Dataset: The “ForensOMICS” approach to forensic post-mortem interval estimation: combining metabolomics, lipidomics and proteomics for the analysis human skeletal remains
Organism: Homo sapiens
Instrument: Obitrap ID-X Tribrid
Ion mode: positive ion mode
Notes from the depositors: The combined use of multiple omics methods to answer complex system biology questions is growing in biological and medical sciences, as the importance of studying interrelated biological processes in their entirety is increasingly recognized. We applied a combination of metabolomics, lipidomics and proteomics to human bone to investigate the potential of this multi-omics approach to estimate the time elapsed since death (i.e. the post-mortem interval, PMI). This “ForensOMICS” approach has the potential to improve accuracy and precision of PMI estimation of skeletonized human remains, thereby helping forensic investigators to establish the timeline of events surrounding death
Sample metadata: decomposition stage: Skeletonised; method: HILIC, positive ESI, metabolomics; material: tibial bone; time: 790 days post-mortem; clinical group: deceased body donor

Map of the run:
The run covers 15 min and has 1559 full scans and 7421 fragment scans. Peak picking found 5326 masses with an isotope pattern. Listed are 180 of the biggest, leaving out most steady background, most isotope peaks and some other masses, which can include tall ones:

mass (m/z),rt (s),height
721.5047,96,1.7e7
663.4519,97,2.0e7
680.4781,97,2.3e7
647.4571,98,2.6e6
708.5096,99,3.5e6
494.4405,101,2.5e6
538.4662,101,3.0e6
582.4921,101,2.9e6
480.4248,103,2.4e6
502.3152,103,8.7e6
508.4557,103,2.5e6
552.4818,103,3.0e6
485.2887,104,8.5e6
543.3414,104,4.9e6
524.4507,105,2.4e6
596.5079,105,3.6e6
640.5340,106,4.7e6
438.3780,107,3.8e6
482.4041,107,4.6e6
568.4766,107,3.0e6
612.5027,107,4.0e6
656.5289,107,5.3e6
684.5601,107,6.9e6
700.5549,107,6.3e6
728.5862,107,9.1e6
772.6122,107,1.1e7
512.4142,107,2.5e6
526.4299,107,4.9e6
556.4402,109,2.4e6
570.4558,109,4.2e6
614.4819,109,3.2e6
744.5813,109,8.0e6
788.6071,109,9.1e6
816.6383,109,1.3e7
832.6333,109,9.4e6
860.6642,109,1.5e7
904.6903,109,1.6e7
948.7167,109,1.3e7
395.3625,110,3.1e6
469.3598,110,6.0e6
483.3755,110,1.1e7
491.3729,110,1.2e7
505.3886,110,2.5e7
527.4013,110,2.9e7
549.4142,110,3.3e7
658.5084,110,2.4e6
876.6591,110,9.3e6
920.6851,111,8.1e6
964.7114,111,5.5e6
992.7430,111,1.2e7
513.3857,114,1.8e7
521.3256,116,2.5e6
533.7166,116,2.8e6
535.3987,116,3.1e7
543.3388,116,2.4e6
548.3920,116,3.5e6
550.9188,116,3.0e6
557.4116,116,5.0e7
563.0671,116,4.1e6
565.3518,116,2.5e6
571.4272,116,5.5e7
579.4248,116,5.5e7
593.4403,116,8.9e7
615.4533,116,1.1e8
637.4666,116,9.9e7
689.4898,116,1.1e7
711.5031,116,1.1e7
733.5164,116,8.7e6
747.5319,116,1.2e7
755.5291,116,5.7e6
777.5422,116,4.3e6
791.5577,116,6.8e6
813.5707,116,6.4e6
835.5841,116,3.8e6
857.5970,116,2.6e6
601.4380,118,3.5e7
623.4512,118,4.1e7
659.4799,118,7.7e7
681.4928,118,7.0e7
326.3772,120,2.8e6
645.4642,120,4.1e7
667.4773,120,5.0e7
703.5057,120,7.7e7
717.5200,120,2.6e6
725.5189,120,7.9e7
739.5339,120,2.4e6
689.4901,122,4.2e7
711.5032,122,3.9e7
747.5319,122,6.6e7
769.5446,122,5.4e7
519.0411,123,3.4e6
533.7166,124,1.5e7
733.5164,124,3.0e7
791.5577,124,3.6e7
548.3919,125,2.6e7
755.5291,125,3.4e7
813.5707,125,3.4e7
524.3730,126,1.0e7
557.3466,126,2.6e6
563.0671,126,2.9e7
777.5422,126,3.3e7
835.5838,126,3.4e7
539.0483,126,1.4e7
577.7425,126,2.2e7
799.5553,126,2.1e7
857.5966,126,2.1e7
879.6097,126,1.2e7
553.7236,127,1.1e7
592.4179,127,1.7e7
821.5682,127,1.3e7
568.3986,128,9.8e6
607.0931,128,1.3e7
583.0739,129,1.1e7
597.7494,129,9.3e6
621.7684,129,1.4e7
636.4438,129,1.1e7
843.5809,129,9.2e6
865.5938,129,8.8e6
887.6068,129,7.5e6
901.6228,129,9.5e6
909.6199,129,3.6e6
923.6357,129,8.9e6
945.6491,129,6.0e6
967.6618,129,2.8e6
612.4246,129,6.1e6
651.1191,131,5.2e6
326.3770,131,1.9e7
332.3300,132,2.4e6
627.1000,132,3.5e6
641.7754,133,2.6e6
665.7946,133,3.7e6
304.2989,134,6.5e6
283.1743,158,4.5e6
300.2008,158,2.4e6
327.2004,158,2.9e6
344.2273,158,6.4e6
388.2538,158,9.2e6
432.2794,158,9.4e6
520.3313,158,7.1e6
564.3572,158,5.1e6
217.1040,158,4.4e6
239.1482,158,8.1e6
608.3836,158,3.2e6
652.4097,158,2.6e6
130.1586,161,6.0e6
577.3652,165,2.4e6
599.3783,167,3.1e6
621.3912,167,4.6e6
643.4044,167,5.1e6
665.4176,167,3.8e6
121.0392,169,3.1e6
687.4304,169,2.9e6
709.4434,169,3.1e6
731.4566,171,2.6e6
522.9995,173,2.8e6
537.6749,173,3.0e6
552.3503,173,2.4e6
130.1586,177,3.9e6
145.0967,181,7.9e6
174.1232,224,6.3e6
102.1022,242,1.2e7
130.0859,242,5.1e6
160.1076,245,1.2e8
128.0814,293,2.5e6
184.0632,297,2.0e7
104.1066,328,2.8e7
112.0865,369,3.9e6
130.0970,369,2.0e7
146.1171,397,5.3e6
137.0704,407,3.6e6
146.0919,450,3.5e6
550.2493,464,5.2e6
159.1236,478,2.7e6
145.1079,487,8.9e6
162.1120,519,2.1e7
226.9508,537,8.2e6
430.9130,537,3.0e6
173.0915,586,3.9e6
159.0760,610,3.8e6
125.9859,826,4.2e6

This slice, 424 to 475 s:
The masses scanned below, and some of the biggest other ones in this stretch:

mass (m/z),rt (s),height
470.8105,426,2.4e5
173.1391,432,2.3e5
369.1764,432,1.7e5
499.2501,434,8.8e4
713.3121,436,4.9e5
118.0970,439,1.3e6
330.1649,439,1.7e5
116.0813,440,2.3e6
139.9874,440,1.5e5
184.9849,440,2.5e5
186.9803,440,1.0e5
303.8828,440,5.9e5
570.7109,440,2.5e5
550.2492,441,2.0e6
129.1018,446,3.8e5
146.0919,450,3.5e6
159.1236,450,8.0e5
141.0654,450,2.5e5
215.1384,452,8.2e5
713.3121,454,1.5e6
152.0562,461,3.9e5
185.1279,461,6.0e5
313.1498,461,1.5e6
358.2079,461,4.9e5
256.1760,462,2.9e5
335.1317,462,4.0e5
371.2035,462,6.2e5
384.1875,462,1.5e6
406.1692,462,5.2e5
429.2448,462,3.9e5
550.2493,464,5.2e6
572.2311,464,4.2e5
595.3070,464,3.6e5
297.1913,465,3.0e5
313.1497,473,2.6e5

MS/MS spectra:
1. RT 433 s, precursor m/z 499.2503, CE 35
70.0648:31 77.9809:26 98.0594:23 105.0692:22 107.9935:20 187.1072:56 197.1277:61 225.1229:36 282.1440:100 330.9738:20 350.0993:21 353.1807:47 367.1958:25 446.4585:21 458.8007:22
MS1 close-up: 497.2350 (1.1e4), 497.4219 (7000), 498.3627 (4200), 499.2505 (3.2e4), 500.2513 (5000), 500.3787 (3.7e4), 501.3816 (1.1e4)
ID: Unassigned.

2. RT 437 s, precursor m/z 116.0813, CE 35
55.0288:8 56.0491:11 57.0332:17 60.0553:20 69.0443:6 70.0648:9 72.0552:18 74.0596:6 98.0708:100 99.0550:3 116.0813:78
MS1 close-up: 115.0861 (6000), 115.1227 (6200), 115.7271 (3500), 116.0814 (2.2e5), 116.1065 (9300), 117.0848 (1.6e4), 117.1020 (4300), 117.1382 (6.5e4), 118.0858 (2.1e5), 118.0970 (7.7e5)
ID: Likely formula C4H9N3O ([M+H]+, ion C4H10N3O+).
Ranked candidates for C4H9N3O [M+H]+:
- 0.34 2-amino-1,4,5,6-tetrahydropyrimidin-6-ol, NC1=NCCC(O)N1
- 0.04 2-(3-oxopropyl)guanidine, NC(N)=NCCC=O
- 0.62 not listed
Assigned peaks:
- 55.0288 = C2H3N2+ (C2H7NO lost)
- 56.0491 = C3H6N+ (CH4N2O lost)
- 57.0332 = C3H5O+ (CH5N3 lost)
- 69.0443 = C3H5N2+ (CH5NO lost)
- 74.0596 = C3H8NO+ (CH2N2 lost)
- 98.0708 = C4H8N3+ (H2O lost)
- 116.0813 = C4H10N3O+ precursor

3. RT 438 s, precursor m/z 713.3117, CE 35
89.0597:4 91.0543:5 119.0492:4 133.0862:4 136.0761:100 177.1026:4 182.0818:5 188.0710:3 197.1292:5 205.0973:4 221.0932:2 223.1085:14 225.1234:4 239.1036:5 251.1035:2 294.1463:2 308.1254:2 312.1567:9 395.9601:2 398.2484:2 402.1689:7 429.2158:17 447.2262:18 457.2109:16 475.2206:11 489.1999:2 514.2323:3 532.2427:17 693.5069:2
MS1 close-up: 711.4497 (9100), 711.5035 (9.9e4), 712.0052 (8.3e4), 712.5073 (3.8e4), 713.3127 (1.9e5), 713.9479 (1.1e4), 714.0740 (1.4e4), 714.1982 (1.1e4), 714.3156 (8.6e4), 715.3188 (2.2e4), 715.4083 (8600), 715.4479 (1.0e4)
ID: Formula only (level 4): C34H43F2N8O5P, [M+H]+.
Assigned peaks:
- 136.0761 = C5H11FNO2+

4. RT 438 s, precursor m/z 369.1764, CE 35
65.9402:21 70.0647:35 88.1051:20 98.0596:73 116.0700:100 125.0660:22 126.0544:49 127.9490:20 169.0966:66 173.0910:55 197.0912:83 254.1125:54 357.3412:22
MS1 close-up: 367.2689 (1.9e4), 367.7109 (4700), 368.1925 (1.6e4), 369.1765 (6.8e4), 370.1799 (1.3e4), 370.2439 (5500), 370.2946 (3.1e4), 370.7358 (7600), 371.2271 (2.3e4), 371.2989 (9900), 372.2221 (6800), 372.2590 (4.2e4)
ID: Likely formula C16H24N4O6 ([M+H]+, ion C16H25N4O6+).
Ranked candidates for C16H24N4O6 [M+H]+:
- 0.22 CC(NC(=O)C1CCCN1C=O)C(=O)NCC(=O)N1CCCC1C(=O)O (in silico)
- 0.78 not listed
Assigned peaks:
- 70.0647 = C4H8N+
- 98.0596 = C5H8NO+
- 116.0700 = C5H10NO2+
- 126.0544 = C6H8NO2+
- 169.0966 = C8H13N2O2+
- 173.0910 = C7H13N2O3+
- 197.0912 = C9H13N2O3+
- 254.1125 = C11H16N3O4+

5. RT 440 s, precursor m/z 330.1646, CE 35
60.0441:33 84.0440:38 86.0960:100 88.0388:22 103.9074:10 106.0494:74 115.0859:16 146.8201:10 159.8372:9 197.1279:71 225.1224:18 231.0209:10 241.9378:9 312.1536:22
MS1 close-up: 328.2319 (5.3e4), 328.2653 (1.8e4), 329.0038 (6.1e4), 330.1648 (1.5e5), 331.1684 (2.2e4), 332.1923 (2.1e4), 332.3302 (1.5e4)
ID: The ion is C14H24N3O6+. Likely class: Carboxylic acids and derivatives.
Ranked candidates:
- 0.12 Glu-Leu-Ser, CC(C)CC(NC(=O)C(N)CCC(=O)O)C(=O)NC(CO)C(=O)O as [M+H-H2O]+
- 0.07 CC(C)CC(NC(=O)C1CCC(=O)N1)C(=O)NC(CO)C(=O)O as [M+H]+ (in silico)
- 0.04 Glu-Ile-Ser, CCC(C)C(NC(=O)C(N)CCC(=O)O)C(=O)NC(CO)C(=O)O as [M+H-H2O]+
- 0.77 not listed
Assigned peaks:
- 60.0441 = C2H6NO+
- 84.0440 = C4H6NO+
- 86.0960 = C5H12N+
- 88.0388 = C3H6NO2+
- 106.0494 = C3H8NO3+
- 115.0859 = C5H11N2O+
- 197.1279 = C10H17N2O2+
- 225.1224 = C11H17N2O3+
- 312.1536 = C14H22N3O5+ (H2O lost)

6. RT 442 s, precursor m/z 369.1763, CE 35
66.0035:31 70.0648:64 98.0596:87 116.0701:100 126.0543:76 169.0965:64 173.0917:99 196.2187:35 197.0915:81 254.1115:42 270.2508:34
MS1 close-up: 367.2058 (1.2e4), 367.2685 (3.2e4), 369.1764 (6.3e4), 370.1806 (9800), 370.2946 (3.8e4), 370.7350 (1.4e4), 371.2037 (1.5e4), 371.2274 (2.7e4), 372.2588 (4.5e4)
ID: Likely formula C16H24N4O6 ([M+H]+, ion C16H25N4O6+).
Ranked candidates for C16H24N4O6 [M+H]+:
- 0.22 CC(NC(=O)C1CCCN1C=O)C(=O)NCC(=O)N1CCCC1C(=O)O (in silico)
- 0.78 not listed
Assigned peaks:
- 70.0648 = C4H8N+
- 98.0596 = C5H8NO+
- 116.0701 = C5H10NO2+
- 126.0543 = C6H8NO2+
- 169.0965 = C8H13N2O2+
- 173.0917 = C7H13N2O3+
- 197.0915 = C9H13N2O3+
- 254.1115 = C11H16N3O4+

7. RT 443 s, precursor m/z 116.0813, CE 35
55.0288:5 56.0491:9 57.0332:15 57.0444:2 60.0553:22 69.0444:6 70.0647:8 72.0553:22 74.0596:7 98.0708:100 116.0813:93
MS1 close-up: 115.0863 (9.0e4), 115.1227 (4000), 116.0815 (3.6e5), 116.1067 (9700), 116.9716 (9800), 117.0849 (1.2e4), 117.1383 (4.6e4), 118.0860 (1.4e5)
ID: Likely formula C4H9N3O ([M+H]+, ion C4H10N3O+).
Ranked candidates for C4H9N3O [M+H]+:
- 0.34 2-amino-1,4,5,6-tetrahydropyrimidin-6-ol, NC1=NCCC(O)N1
- 0.04 2-(3-oxopropyl)guanidine, NC(N)=NCCC=O
- 0.62 not listed
Assigned peaks:
- 55.0288 = C2H3N2+ (C2H7NO lost)
- 56.0491 = C3H6N+ (CH4N2O lost)
- 57.0332 = C3H5O+ (CH5N3 lost)
- 69.0444 = C3H5N2+ (CH5NO lost)
- 98.0708 = C4H8N3+ (H2O lost)
- 116.0813 = C4H10N3O+ precursor

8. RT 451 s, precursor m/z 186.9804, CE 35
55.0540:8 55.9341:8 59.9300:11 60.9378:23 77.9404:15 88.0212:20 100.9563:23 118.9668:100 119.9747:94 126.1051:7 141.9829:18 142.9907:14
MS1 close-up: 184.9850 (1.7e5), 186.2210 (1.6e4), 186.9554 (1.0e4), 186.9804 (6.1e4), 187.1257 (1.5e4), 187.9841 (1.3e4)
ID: Likely inorganic or metal-containing ion.

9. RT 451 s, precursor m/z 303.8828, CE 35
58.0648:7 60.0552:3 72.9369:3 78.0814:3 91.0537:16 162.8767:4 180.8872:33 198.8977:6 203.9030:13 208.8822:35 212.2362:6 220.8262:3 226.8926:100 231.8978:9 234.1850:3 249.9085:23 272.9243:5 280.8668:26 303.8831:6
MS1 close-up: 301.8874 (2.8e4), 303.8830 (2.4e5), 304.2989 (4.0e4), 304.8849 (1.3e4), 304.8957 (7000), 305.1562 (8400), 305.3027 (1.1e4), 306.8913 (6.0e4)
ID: Likely inorganic or metal-containing ion.

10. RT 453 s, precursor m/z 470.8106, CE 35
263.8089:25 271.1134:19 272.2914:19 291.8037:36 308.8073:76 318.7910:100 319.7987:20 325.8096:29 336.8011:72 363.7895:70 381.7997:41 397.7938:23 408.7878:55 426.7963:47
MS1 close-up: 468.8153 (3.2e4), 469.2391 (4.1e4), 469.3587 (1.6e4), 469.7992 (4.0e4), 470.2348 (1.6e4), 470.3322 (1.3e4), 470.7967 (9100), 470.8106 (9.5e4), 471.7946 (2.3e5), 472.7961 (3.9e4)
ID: Likely inorganic or metal-containing ion.

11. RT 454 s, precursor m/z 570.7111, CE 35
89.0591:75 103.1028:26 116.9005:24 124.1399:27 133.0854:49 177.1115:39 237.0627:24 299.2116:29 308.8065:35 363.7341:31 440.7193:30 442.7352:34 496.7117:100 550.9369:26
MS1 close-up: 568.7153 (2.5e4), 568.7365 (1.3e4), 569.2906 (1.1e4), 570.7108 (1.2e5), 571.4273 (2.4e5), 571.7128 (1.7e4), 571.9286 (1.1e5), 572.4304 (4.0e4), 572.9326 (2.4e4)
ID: Likely inorganic or metal-containing ion. A better scan would help confirm this.

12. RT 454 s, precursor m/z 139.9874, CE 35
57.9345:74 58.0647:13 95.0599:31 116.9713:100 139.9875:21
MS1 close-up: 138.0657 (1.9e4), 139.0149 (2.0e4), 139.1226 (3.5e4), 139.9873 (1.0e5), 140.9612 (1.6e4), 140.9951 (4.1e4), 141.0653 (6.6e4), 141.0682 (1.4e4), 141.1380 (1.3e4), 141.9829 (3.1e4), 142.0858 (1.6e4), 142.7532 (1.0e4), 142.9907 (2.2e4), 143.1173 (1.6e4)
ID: Likely inorganic or metal-containing ion.

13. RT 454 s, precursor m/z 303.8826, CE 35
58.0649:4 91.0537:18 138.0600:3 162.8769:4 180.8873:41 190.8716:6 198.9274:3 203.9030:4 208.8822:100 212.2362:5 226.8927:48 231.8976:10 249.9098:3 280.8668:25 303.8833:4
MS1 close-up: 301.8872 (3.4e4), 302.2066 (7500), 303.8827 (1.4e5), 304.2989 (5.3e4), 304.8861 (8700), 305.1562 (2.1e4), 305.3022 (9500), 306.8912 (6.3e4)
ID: Likely inorganic or metal-containing ion.

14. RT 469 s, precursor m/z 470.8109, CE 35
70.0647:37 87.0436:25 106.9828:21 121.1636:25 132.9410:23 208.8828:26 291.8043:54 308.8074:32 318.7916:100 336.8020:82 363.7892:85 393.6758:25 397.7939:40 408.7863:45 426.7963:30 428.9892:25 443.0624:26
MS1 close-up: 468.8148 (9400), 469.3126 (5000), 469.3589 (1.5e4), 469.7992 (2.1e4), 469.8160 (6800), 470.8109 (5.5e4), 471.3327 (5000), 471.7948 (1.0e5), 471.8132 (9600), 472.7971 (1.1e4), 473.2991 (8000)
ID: Likely inorganic or metal-containing ion.

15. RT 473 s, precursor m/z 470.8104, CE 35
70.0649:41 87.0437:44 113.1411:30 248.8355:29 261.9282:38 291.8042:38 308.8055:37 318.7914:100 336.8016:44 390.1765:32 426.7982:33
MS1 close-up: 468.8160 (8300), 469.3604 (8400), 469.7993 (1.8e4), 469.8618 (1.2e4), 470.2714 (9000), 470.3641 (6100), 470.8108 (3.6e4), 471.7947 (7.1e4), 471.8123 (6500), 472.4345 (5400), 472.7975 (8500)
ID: Likely inorganic or metal-containing ion.

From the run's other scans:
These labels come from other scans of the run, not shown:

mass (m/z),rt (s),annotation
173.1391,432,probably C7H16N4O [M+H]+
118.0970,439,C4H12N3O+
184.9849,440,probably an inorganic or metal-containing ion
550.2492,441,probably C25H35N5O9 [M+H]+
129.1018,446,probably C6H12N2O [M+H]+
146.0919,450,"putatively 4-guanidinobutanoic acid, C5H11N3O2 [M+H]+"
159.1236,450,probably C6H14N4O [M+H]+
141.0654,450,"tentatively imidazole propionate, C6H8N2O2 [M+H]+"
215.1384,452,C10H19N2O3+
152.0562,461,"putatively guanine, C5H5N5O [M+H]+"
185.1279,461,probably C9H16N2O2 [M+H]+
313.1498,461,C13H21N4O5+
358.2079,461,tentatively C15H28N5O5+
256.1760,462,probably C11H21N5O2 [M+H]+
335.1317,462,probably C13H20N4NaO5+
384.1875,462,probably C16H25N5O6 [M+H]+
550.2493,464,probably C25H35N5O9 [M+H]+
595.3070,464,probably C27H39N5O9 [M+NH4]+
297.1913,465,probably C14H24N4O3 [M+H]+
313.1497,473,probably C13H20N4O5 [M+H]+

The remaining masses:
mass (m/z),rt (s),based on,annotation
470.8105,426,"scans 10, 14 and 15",probably an inorganic or metal-containing ion
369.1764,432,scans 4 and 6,probably C16H24N4O6 [M+H]+
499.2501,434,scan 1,not assigned
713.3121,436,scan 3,probably C34H43F2N8O5P [M+H]+
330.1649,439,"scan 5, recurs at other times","C14H24N3O6+ (perhaps background, or a peak's tail)"
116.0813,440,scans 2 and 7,probably C4H9N3O [M+H]+
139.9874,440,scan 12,probably an inorganic or metal-containing ion
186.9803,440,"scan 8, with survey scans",probably an isotope peak of 184.9849
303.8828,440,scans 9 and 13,probably an inorganic or metal-containing ion
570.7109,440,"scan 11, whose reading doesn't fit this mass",not assigned
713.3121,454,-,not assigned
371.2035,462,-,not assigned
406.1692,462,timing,probably [M+Na]+ of the molecule that gives 384.1875 (C16H25N5O6)
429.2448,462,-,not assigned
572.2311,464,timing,probably [M+Na]+ of the molecule that gives 550.2493 (C25H35N5O9)

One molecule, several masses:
- At 462 s, 2 masses probably come from one molecule, C16H25N5O6: 384.1875 [M+H]+ and 406.1692 [M+Na]+.
- At 464 s, 2 masses probably come from one molecule, C25H35N5O9: 550.2493 [M+H]+ and 572.2311 [M+Na]+.